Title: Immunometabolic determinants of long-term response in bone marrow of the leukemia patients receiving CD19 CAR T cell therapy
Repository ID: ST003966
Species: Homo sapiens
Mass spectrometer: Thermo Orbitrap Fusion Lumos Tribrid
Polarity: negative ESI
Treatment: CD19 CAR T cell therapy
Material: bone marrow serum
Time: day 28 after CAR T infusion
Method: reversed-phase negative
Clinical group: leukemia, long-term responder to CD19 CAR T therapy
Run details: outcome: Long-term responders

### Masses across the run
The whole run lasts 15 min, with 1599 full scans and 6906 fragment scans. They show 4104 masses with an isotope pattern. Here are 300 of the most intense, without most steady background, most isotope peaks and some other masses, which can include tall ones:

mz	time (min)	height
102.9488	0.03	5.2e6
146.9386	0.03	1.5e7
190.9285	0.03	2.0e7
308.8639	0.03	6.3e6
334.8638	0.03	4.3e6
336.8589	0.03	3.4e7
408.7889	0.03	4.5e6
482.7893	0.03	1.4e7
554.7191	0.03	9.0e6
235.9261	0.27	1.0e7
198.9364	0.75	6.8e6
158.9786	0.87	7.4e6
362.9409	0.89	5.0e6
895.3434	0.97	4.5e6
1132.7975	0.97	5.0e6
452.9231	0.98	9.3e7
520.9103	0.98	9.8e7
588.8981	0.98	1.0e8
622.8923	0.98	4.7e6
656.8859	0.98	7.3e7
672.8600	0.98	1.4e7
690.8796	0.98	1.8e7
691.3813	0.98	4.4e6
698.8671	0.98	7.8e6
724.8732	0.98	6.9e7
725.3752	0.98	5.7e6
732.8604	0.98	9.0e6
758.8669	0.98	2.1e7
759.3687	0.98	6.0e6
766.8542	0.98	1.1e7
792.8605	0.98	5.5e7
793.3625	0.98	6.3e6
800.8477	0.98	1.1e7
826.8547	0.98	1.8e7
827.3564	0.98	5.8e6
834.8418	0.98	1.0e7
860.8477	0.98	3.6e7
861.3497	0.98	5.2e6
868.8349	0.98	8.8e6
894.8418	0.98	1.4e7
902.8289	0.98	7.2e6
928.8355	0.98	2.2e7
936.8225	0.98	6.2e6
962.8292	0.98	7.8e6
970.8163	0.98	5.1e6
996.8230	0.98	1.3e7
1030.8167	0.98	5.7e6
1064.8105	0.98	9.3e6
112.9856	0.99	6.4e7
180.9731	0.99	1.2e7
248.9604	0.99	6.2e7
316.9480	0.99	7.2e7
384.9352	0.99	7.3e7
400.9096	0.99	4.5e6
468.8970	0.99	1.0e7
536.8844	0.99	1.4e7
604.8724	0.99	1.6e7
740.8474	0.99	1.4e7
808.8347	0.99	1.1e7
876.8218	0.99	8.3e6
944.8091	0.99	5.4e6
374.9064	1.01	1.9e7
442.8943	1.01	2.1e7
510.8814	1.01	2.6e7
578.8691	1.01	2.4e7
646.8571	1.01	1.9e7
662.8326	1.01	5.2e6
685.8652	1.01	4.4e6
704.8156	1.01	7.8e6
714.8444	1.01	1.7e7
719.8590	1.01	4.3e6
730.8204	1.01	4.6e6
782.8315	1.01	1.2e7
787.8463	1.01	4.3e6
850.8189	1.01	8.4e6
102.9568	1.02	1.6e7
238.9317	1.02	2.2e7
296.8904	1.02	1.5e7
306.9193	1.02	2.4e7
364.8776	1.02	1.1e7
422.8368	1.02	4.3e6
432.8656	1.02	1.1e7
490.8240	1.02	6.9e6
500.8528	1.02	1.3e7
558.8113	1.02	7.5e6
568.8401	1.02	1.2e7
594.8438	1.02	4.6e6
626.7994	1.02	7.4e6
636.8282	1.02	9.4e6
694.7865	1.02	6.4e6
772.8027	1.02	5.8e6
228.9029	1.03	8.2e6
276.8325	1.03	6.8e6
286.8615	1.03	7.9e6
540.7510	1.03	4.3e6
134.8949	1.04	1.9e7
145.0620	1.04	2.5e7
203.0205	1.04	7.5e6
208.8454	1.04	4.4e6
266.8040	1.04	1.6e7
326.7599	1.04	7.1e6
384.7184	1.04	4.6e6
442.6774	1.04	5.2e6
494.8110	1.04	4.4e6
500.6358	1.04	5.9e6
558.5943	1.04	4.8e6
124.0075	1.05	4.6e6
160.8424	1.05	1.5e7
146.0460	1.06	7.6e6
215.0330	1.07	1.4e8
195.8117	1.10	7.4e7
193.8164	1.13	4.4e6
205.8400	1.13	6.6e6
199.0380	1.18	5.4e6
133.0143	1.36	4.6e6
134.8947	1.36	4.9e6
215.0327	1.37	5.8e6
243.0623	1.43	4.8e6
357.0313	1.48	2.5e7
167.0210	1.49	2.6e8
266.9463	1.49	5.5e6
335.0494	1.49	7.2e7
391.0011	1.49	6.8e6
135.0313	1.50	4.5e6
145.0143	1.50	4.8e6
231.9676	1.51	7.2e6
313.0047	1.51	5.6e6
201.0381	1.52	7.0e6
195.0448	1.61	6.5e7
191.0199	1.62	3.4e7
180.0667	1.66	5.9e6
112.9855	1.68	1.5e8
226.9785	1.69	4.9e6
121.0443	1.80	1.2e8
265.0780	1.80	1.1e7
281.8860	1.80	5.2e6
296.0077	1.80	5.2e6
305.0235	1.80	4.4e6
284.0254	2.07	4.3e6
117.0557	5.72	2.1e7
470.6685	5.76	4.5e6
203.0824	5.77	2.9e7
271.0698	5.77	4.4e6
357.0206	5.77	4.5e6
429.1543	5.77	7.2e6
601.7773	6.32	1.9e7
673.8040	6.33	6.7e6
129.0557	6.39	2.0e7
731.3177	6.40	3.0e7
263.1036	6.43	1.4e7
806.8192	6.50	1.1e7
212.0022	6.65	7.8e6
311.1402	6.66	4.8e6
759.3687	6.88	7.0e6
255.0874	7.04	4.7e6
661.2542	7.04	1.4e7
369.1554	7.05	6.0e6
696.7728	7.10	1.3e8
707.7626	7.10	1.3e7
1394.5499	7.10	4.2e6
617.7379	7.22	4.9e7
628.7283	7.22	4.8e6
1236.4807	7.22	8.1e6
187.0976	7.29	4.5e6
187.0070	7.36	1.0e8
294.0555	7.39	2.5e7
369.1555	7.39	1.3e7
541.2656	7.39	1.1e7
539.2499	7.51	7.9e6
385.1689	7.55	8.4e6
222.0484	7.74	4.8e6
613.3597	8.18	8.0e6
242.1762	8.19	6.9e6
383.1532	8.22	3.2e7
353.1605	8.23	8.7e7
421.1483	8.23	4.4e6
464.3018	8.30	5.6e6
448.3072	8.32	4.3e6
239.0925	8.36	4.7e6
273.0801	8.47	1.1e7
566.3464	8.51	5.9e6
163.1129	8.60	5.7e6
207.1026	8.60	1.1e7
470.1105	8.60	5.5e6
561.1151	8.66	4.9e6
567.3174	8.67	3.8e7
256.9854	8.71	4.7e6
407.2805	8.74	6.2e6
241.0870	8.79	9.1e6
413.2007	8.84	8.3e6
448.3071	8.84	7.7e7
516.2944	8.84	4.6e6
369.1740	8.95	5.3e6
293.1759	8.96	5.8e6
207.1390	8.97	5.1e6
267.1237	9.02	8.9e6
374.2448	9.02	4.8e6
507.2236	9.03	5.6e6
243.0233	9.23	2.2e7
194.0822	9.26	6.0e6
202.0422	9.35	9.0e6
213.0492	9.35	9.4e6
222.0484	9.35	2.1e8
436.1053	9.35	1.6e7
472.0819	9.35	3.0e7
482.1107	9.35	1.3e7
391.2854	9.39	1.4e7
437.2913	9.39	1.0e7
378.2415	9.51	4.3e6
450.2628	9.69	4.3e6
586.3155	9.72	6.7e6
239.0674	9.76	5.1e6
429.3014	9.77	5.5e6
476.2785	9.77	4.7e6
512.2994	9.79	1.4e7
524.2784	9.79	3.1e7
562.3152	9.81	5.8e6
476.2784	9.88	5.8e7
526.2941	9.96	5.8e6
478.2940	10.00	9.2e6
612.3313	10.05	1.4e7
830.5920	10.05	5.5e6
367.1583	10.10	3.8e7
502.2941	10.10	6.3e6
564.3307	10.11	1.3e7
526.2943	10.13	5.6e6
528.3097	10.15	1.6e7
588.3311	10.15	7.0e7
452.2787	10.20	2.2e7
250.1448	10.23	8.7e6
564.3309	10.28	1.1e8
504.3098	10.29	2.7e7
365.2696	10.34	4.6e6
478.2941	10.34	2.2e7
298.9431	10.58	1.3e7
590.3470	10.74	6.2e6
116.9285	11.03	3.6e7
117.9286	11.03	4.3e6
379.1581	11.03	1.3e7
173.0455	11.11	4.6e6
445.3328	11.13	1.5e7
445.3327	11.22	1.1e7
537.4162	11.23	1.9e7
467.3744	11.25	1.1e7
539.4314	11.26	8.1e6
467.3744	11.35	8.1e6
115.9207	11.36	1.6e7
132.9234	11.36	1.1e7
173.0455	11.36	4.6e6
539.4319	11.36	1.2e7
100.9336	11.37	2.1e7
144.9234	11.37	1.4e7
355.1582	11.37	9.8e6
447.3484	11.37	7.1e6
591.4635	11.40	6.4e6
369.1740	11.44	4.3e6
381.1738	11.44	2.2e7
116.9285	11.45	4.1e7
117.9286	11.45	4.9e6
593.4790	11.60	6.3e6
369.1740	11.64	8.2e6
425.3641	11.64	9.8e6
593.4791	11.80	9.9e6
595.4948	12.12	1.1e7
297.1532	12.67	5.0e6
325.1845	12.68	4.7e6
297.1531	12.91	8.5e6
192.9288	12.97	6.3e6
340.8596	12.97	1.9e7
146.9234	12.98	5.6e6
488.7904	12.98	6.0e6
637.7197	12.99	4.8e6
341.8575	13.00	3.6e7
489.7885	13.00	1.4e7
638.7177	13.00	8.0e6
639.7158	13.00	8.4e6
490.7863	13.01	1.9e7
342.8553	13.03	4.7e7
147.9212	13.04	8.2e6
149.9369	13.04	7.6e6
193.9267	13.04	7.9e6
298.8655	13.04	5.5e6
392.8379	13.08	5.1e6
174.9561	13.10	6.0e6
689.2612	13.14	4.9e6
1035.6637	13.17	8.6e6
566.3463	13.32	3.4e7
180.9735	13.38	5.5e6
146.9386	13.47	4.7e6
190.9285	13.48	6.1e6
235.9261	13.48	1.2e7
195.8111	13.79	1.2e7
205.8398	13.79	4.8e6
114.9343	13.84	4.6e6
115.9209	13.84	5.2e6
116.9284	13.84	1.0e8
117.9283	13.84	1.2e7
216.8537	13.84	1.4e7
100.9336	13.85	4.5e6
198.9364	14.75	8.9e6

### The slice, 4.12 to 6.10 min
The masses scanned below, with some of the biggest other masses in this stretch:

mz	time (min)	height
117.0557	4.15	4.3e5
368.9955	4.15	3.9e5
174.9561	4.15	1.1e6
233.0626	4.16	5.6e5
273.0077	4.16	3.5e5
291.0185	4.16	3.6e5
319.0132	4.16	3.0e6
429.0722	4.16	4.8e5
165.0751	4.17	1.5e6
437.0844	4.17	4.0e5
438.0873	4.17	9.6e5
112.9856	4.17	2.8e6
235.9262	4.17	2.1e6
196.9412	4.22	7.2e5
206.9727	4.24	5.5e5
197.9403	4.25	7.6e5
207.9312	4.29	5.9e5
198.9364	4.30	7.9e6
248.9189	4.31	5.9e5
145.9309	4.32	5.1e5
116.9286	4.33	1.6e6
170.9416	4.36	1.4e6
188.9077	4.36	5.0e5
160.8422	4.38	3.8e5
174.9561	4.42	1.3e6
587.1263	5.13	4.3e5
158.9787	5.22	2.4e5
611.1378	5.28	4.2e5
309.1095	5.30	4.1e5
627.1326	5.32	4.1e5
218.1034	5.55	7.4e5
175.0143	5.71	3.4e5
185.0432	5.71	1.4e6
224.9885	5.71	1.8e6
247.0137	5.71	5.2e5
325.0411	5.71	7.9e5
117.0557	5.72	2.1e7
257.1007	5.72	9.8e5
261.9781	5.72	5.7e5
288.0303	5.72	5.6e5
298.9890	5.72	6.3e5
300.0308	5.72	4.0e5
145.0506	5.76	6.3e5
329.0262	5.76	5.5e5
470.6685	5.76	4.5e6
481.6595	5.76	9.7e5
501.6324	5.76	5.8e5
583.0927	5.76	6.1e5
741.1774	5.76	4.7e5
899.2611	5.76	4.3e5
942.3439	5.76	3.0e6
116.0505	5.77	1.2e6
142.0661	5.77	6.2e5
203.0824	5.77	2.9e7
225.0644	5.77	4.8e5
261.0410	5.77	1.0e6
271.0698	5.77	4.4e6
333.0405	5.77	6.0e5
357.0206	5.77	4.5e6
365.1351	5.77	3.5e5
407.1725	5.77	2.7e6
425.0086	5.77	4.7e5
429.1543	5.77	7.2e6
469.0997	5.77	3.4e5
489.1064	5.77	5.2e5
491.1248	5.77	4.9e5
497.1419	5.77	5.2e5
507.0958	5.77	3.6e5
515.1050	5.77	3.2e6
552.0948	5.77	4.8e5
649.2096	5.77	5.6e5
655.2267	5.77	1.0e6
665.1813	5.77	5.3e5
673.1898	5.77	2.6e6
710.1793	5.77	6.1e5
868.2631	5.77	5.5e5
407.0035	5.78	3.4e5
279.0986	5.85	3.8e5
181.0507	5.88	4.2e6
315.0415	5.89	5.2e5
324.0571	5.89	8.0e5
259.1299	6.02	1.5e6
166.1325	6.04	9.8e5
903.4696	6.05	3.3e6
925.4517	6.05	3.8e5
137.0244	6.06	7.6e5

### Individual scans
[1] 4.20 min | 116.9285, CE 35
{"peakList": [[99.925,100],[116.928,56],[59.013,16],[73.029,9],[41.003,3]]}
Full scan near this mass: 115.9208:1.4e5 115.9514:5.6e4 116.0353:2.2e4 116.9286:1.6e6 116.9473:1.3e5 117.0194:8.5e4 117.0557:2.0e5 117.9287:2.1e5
No formula scored well. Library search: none.

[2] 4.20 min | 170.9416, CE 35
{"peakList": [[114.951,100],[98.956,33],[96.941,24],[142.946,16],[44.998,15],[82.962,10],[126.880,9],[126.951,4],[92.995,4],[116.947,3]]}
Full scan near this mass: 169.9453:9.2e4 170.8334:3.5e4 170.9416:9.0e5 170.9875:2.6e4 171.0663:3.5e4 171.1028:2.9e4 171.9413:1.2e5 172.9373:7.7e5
Reads as inorganic or metal-containing ion.

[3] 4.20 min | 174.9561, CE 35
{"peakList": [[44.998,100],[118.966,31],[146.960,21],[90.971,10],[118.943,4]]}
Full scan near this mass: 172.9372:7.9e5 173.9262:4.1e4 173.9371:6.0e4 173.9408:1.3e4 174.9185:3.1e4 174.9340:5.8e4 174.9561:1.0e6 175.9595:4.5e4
Reads as inorganic or metal-containing ion.

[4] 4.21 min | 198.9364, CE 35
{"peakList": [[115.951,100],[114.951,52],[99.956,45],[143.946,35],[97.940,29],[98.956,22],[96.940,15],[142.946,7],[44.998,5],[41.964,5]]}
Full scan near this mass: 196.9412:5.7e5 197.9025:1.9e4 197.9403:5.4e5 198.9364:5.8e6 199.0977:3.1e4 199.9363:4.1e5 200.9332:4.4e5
Reads as inorganic or metal-containing ion.

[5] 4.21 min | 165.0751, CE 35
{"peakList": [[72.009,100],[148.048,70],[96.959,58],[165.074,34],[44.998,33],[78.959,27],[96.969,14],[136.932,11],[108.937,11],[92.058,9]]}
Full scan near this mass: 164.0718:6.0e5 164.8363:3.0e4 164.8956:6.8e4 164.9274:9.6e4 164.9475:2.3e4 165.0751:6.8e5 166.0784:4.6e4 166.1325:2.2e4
Neutral losses: NH3 to 148.048. Composition C9H10NO2-; not identified further. The selected precursor is its M+1 isotope peak.

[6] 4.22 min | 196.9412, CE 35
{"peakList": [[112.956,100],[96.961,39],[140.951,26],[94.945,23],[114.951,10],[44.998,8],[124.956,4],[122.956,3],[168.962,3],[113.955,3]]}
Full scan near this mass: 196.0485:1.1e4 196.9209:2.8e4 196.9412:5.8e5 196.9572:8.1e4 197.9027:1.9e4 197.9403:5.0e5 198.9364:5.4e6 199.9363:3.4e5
Reads as inorganic or metal-containing ion.

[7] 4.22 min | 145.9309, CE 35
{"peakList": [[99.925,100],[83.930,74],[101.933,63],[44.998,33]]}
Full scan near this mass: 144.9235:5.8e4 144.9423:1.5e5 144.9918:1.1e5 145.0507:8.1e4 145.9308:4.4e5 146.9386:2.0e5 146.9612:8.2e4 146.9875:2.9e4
Reads as inorganic or metal-containing ion.

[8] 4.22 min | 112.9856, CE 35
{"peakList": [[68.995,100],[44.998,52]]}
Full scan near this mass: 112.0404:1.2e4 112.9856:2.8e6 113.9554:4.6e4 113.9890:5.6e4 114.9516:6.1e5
Neutral losses: CO2 to 68.995. [M-H]- of C2HF3O2, probably Trifluoroacetic acid, O=C(O)C(F)(F)F. Class: Carboxylic acids and derivatives.
Candidates for C2HF3O2 [M-H]-, with the chance of each: Trifluoroacetic acid, O=C(O)C(F)(F)F 0.81 | other 0.19

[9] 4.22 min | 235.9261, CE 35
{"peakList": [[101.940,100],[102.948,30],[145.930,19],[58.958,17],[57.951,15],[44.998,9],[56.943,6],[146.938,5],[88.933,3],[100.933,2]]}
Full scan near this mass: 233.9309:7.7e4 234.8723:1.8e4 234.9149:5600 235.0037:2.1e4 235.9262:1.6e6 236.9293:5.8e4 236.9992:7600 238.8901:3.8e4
Reads as inorganic or metal-containing ion.

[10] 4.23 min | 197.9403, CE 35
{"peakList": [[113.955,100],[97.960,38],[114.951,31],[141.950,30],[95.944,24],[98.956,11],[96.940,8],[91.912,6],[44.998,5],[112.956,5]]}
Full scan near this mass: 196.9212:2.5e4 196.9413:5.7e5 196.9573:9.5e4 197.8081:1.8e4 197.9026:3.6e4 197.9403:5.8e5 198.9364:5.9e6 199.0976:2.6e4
Reads as inorganic or metal-containing ion.

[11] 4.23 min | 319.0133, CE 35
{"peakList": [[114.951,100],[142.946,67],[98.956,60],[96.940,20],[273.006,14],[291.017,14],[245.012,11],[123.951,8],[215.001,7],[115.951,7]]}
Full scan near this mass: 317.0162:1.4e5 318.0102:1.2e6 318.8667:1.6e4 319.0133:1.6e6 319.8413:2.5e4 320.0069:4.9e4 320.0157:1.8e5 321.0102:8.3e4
Reads as inorganic or metal-containing ion.

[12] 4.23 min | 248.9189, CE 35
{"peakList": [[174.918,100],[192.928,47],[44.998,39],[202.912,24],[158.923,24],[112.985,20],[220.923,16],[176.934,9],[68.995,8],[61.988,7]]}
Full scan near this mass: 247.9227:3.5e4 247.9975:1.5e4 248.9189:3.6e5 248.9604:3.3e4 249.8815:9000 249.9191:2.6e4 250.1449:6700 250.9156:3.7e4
Reads as inorganic or metal-containing ion.

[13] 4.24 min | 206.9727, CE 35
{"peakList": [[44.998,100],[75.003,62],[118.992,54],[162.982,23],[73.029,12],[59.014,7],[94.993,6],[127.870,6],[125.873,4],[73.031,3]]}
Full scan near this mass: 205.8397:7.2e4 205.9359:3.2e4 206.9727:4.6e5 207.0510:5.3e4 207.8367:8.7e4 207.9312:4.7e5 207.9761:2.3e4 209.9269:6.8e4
Neutral losses: CO2 to 162.982. No formula scored well. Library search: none.

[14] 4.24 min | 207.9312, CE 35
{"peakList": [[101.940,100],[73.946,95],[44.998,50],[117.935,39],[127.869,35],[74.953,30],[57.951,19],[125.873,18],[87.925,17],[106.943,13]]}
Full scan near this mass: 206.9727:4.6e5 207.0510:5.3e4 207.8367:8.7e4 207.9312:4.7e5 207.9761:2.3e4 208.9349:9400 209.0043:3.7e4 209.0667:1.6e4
Reads as inorganic or metal-containing ion.

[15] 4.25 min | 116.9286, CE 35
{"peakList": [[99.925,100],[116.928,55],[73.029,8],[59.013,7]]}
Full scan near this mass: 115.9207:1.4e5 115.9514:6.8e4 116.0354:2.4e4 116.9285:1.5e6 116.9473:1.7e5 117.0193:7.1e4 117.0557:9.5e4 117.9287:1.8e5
No formula scored well. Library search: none.

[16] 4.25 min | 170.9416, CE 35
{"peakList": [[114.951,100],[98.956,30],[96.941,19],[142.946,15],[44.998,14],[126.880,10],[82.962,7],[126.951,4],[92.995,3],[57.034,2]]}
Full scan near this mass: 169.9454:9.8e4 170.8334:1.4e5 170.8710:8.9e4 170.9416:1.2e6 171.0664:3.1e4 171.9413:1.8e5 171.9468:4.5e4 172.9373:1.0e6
Reads as inorganic or metal-containing ion.

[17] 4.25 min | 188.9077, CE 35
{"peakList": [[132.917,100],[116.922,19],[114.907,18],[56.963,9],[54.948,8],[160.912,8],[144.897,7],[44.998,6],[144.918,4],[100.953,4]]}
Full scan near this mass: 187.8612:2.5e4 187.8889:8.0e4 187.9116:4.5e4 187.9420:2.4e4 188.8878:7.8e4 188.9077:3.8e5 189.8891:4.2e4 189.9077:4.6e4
Reads as inorganic or metal-containing ion.

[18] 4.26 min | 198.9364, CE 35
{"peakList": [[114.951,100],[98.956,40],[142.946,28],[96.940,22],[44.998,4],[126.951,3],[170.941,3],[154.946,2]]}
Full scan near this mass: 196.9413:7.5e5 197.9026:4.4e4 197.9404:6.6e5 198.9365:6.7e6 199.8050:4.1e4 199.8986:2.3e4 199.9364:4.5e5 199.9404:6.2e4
Reads as inorganic or metal-containing ion.

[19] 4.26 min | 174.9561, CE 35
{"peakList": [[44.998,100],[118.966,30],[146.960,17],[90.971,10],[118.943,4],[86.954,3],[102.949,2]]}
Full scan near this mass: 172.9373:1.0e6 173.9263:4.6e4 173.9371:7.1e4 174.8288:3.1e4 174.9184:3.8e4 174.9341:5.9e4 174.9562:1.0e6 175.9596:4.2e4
Reads as inorganic or metal-containing ion.

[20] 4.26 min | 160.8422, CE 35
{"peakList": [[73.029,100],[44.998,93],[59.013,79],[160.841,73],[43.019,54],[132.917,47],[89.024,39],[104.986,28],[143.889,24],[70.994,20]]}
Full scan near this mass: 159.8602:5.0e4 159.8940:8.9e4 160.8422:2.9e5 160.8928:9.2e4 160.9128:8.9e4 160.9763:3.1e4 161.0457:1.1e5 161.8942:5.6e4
No formula scored well. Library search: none. The spectrum may be mixed.

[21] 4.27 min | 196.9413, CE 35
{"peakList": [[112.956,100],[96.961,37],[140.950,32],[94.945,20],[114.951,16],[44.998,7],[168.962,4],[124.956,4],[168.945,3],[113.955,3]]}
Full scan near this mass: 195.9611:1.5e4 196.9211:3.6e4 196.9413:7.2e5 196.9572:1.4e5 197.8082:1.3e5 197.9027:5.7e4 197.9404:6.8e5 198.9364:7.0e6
Reads as inorganic or metal-containing ion.

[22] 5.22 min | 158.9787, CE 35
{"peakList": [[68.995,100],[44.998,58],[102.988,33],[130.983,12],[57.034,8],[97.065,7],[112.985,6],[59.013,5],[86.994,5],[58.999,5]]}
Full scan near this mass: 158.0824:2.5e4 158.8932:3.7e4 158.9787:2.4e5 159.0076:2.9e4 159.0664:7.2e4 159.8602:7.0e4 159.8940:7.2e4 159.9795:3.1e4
Likely magnesium adduct ion: MgC4H2NO3Na-.

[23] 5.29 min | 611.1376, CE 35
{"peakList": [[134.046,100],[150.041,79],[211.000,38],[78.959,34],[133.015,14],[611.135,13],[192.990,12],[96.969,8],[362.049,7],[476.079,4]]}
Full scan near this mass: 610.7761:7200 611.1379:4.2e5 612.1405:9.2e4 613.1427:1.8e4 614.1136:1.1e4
[M-H]- of C20H25N10O11P; a weak lead is Nc1nc2c(ncn2C2OC(COP(=O)(O)OC3C(CO)OC(n4cnc5c(N)ncnc54)C3O)C(O)C2O)c(=O)[nH]1 or something close to it. Class: Purine nucleotides.
Candidates for C20H25N10O11P [M-H]-, with the chance of each: Nc1nc2c(ncn2C2OC(COP(=O)(O)OC3C(CO)OC(n4cnc5c(N)ncnc54)C3O)C(O)C2O)c(=O)[nH]1 0.24 | Nc1nc2c(ncn2C2OC(CO)C(O)C2OP(=O)(O)OCC2OC(n3cnc4c(N)ncnc43)C(O)C2O)c(=O)[nH]1 0.17 | Nc1nc2c(ncn2C2OC(CO)C(OP(=O)(O)OCC3OC(n4cnc5c(N)ncnc54)C(O)C3O)C2O)c(=O)[nH]1 0.11 | other 0.48

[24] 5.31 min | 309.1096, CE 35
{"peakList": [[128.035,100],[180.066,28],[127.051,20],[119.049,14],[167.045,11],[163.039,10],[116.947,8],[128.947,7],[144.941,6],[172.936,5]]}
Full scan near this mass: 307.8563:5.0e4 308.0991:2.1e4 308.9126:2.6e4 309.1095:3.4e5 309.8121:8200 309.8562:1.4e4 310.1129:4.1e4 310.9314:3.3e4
C14H18N2O6, [M-H]-: Glutamyltyrosine or an isomer (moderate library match). c1cc(O)ccc1CC(NC(=O)CCC(N)C(=O)O)C(=O)O. Compound class: Organic acids and derivatives / Carboxylic acids and derivatives.

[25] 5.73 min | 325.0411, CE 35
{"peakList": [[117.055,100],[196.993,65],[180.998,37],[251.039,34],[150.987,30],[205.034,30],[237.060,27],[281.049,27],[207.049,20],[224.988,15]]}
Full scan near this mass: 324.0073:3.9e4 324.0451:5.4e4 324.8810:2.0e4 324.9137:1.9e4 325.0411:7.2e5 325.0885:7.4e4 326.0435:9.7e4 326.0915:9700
C10H13O12- fits the precursor's mass; [M-H]- of C10H14O12. Structure not assigned.

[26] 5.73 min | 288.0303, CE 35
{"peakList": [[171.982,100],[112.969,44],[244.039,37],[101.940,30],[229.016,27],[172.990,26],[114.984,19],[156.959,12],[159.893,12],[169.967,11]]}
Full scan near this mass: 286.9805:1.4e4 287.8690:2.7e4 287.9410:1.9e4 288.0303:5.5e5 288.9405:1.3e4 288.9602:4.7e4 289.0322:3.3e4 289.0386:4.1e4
Reads as inorganic or metal-containing ion.

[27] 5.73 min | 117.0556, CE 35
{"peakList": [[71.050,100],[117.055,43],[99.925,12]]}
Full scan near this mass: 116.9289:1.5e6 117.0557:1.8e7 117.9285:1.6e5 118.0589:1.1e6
Composition C5H9O3-; not identified further.

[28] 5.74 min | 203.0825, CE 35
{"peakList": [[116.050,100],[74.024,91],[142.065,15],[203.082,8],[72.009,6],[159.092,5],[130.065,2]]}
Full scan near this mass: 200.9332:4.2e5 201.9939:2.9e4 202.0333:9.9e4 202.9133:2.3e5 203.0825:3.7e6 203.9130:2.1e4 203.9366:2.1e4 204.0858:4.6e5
Tryptophan, C11H12N2O2, [M-H]-, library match (level 2). SMILES NC(Cc1c[nH]c2ccccc12)C(=O)O. Class: Organoheterocyclic compounds / Indoles and derivatives.

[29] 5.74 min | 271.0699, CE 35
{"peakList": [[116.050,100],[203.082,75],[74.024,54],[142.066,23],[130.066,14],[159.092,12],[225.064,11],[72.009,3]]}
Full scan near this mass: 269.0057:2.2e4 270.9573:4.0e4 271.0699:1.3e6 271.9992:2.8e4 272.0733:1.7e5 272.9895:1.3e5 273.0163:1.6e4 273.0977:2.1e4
Appears at about the same time as scan 28, and the two masses fit one molecule, C11H12N2O2, as [M-H]- there and [M-H+HCOONa]- here. The ion is then C12H12N2NaO4-.

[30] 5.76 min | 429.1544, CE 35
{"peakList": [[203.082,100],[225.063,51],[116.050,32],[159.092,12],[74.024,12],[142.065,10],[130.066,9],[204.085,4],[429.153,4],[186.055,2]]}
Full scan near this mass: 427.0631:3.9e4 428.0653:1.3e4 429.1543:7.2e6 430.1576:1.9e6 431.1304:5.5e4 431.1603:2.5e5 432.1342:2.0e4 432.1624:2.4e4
Elutes with scan 28, and together they fit one molecule, C11H12N2O2, as [M-H]- there and [2M+Na-2H]- here. The ion is then C22H22N4NaO4-.

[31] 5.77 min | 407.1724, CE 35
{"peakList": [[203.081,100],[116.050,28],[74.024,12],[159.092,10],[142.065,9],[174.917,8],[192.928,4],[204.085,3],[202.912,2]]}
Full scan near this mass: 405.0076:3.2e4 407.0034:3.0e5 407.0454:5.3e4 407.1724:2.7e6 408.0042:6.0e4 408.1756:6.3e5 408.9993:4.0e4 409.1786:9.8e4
Comes out with scan 28, and together they fit one molecule, C11H12N2O2, as [M-H]- there and [2M-H]- here. The ion is then C22H23N4O4-.

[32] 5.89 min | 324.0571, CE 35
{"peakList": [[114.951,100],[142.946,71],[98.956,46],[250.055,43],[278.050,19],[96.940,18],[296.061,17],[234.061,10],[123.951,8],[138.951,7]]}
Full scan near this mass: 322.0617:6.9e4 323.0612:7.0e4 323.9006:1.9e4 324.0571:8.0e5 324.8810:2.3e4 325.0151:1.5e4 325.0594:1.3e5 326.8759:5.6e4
Reads as inorganic or metal-containing ion.

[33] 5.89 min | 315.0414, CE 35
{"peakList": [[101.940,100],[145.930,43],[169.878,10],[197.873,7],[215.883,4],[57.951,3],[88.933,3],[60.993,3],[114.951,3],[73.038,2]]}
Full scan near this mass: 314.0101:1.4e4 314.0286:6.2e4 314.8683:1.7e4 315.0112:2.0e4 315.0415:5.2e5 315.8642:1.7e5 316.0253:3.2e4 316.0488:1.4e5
Reads as inorganic or metal-containing ion.

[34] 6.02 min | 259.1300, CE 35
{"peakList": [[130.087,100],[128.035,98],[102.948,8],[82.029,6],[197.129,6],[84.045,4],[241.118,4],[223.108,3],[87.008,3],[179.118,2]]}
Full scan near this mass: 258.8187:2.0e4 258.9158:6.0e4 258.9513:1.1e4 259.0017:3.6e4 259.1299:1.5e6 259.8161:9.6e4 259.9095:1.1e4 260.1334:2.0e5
[M-H]- of gamma-Glutamylleucine (C11H20N2O5); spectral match. CC(C)CC(N=C(O)CCC(N)C(=O)O)C(=O)O A positional isomer or stereoisomer could give the same spectrum. Class: Carboxylic acids and derivatives.

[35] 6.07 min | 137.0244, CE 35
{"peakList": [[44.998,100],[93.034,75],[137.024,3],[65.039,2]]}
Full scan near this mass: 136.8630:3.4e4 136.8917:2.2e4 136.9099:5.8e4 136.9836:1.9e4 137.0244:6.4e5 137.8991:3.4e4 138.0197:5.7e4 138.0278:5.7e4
Neutral losses: CO2 to 93.034. Ion C7H5O3-, likely [M-H]- of C7H6O3; structure open.
Candidates for C7H6O3 [M-H]-, with the chance of each: Salicylic acid, O=C(O)c1ccccc1O 0.15 | 4-oxocyclohexa-2,5-diene-1-carboxylic acid, O=C1C=CC(C(=O)O)C=C1 0.15 | other 0.70

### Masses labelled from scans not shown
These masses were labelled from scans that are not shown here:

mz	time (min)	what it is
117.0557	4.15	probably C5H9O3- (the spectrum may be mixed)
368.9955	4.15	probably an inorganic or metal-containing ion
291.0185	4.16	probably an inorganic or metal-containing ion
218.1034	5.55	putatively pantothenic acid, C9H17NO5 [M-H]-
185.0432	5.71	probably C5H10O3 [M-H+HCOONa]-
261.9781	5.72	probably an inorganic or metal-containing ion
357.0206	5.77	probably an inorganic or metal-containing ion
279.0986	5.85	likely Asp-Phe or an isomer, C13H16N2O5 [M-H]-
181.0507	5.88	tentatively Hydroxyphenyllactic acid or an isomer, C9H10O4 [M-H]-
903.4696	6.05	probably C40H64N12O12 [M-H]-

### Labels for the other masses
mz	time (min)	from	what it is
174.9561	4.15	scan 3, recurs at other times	probably an inorganic or metal-containing ion (perhaps background, or a peak's tail)
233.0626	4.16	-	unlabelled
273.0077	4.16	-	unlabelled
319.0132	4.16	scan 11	probably an inorganic or metal-containing ion
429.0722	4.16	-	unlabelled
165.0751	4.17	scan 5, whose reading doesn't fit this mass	unlabelled
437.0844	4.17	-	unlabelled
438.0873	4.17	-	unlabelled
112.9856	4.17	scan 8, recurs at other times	likely Trifluoroacetic acid, C2HF3O2 [M-H]-, usually a lab contaminant (perhaps background, or a peak's tail)
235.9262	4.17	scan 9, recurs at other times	probably an inorganic or metal-containing ion (perhaps background, or a peak's tail)
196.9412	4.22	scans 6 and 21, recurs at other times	probably an inorganic or metal-containing ion (perhaps background, or a peak's tail)
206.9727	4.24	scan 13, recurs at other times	unlabelled (perhaps background, or a peak's tail)
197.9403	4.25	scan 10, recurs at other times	probably an inorganic or metal-containing ion (perhaps background, or a peak's tail)
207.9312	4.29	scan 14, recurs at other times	probably an inorganic or metal-containing ion (perhaps background, or a peak's tail)
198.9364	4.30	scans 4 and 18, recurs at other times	probably an inorganic or metal-containing ion (perhaps background, or a peak's tail)
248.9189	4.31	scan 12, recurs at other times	probably an inorganic or metal-containing ion (perhaps background, or a peak's tail)
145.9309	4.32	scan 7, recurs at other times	probably an inorganic or metal-containing ion (perhaps background, or a peak's tail)
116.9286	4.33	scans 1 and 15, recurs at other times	unlabelled (perhaps background, or a peak's tail)
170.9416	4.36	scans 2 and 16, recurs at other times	probably an inorganic or metal-containing ion (perhaps background, or a peak's tail)
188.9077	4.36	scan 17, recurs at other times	probably an inorganic or metal-containing ion (perhaps background, or a peak's tail)
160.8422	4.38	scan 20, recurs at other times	unlabelled (perhaps background, or a peak's tail)
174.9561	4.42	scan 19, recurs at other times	probably an inorganic or metal-containing ion (perhaps background, or a peak's tail)
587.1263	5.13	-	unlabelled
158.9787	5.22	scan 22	probably a magnesium adduct ion
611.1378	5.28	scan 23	tentatively Nc1nc2c(ncn2C2OC(COP(=O)(O)OC3C(CO)OC(n4cnc5c(N)ncnc54)C3O)C(O)C2O)c(=O)[nH]1 or an isomer, C20H25N10O11P [M-H]-
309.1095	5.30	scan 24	tentatively Glutamyltyrosine or an isomer, C14H18N2O6 [M-H]-
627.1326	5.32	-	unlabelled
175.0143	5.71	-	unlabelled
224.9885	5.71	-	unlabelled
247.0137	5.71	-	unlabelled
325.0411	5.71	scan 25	probably C10H14O12 [M-H]-
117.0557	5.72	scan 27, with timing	probably [M-H]- of the molecule that gives 185.0432 (C5H10O3)
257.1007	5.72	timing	probably [2M+Na-2H]- of the molecule that gives 185.0432 (C5H10O3)
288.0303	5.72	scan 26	probably an inorganic or metal-containing ion
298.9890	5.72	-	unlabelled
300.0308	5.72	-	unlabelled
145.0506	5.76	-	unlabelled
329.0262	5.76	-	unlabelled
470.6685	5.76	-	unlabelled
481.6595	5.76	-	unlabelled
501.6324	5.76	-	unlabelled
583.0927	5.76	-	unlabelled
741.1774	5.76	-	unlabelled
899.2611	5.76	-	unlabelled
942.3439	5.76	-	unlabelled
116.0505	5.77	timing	probably an in-source fragment of the molecule that gives 203.0824 (putatively Tryptophan)
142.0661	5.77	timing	probably an in-source fragment of the molecule that gives 203.0824 (putatively Tryptophan)
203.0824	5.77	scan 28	putatively Tryptophan, C11H12N2O2 [M-H]-
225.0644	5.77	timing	probably [M+Na-2H]- of the molecule that gives 203.0824 (putatively Tryptophan)
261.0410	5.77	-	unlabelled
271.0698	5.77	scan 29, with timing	probably [M-H+HCOONa]- of the molecule that gives 203.0824 (putatively Tryptophan)
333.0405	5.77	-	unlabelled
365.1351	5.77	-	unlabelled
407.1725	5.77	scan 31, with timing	probably [2M-H]- of the molecule that gives 203.0824 (putatively Tryptophan)
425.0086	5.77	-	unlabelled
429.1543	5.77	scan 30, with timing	probably [2M+Na-2H]- of the molecule that gives 203.0824 (putatively Tryptophan)
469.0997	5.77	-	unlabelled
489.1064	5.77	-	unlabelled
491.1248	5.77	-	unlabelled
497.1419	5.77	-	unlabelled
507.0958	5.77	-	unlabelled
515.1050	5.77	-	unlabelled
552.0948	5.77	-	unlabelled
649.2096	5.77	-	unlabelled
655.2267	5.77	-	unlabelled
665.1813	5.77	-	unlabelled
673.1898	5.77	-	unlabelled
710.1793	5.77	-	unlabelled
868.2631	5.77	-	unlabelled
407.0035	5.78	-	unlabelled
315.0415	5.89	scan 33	probably an inorganic or metal-containing ion
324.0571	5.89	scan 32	probably an inorganic or metal-containing ion
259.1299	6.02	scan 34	putatively gamma-Glutamylleucine or an isomer, C11H20N2O5 [M-H]-
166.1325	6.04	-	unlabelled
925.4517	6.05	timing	probably [M+Na-2H]- of the molecule that gives 903.4696 (C40H64N12O12)
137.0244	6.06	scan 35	probably C7H6O3 [M-H]-

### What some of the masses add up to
- At 5.71 min, 3 masses probably come from one molecule, C5H10O3: 185.0432 [M-H+HCOONa]-, 117.0557 [M-H]- and 257.1007 [2M+Na-2H]-.
- At 5.77 min, 7 masses probably come from one molecule, putatively Tryptophan (C11H12N2O2): 203.0824 [M-H]-, 225.0644 [M+Na-2H]-, 271.0698 [M-H+HCOONa]-, 407.1725 [2M-H]-, 429.1543 [2M+Na-2H]-, 116.0505 fragment and 142.0661 fragment.
- At 6.05 min, 2 masses probably come from one molecule, C40H64N12O12: 903.4696 [M-H]- and 925.4517 [M+Na-2H]-.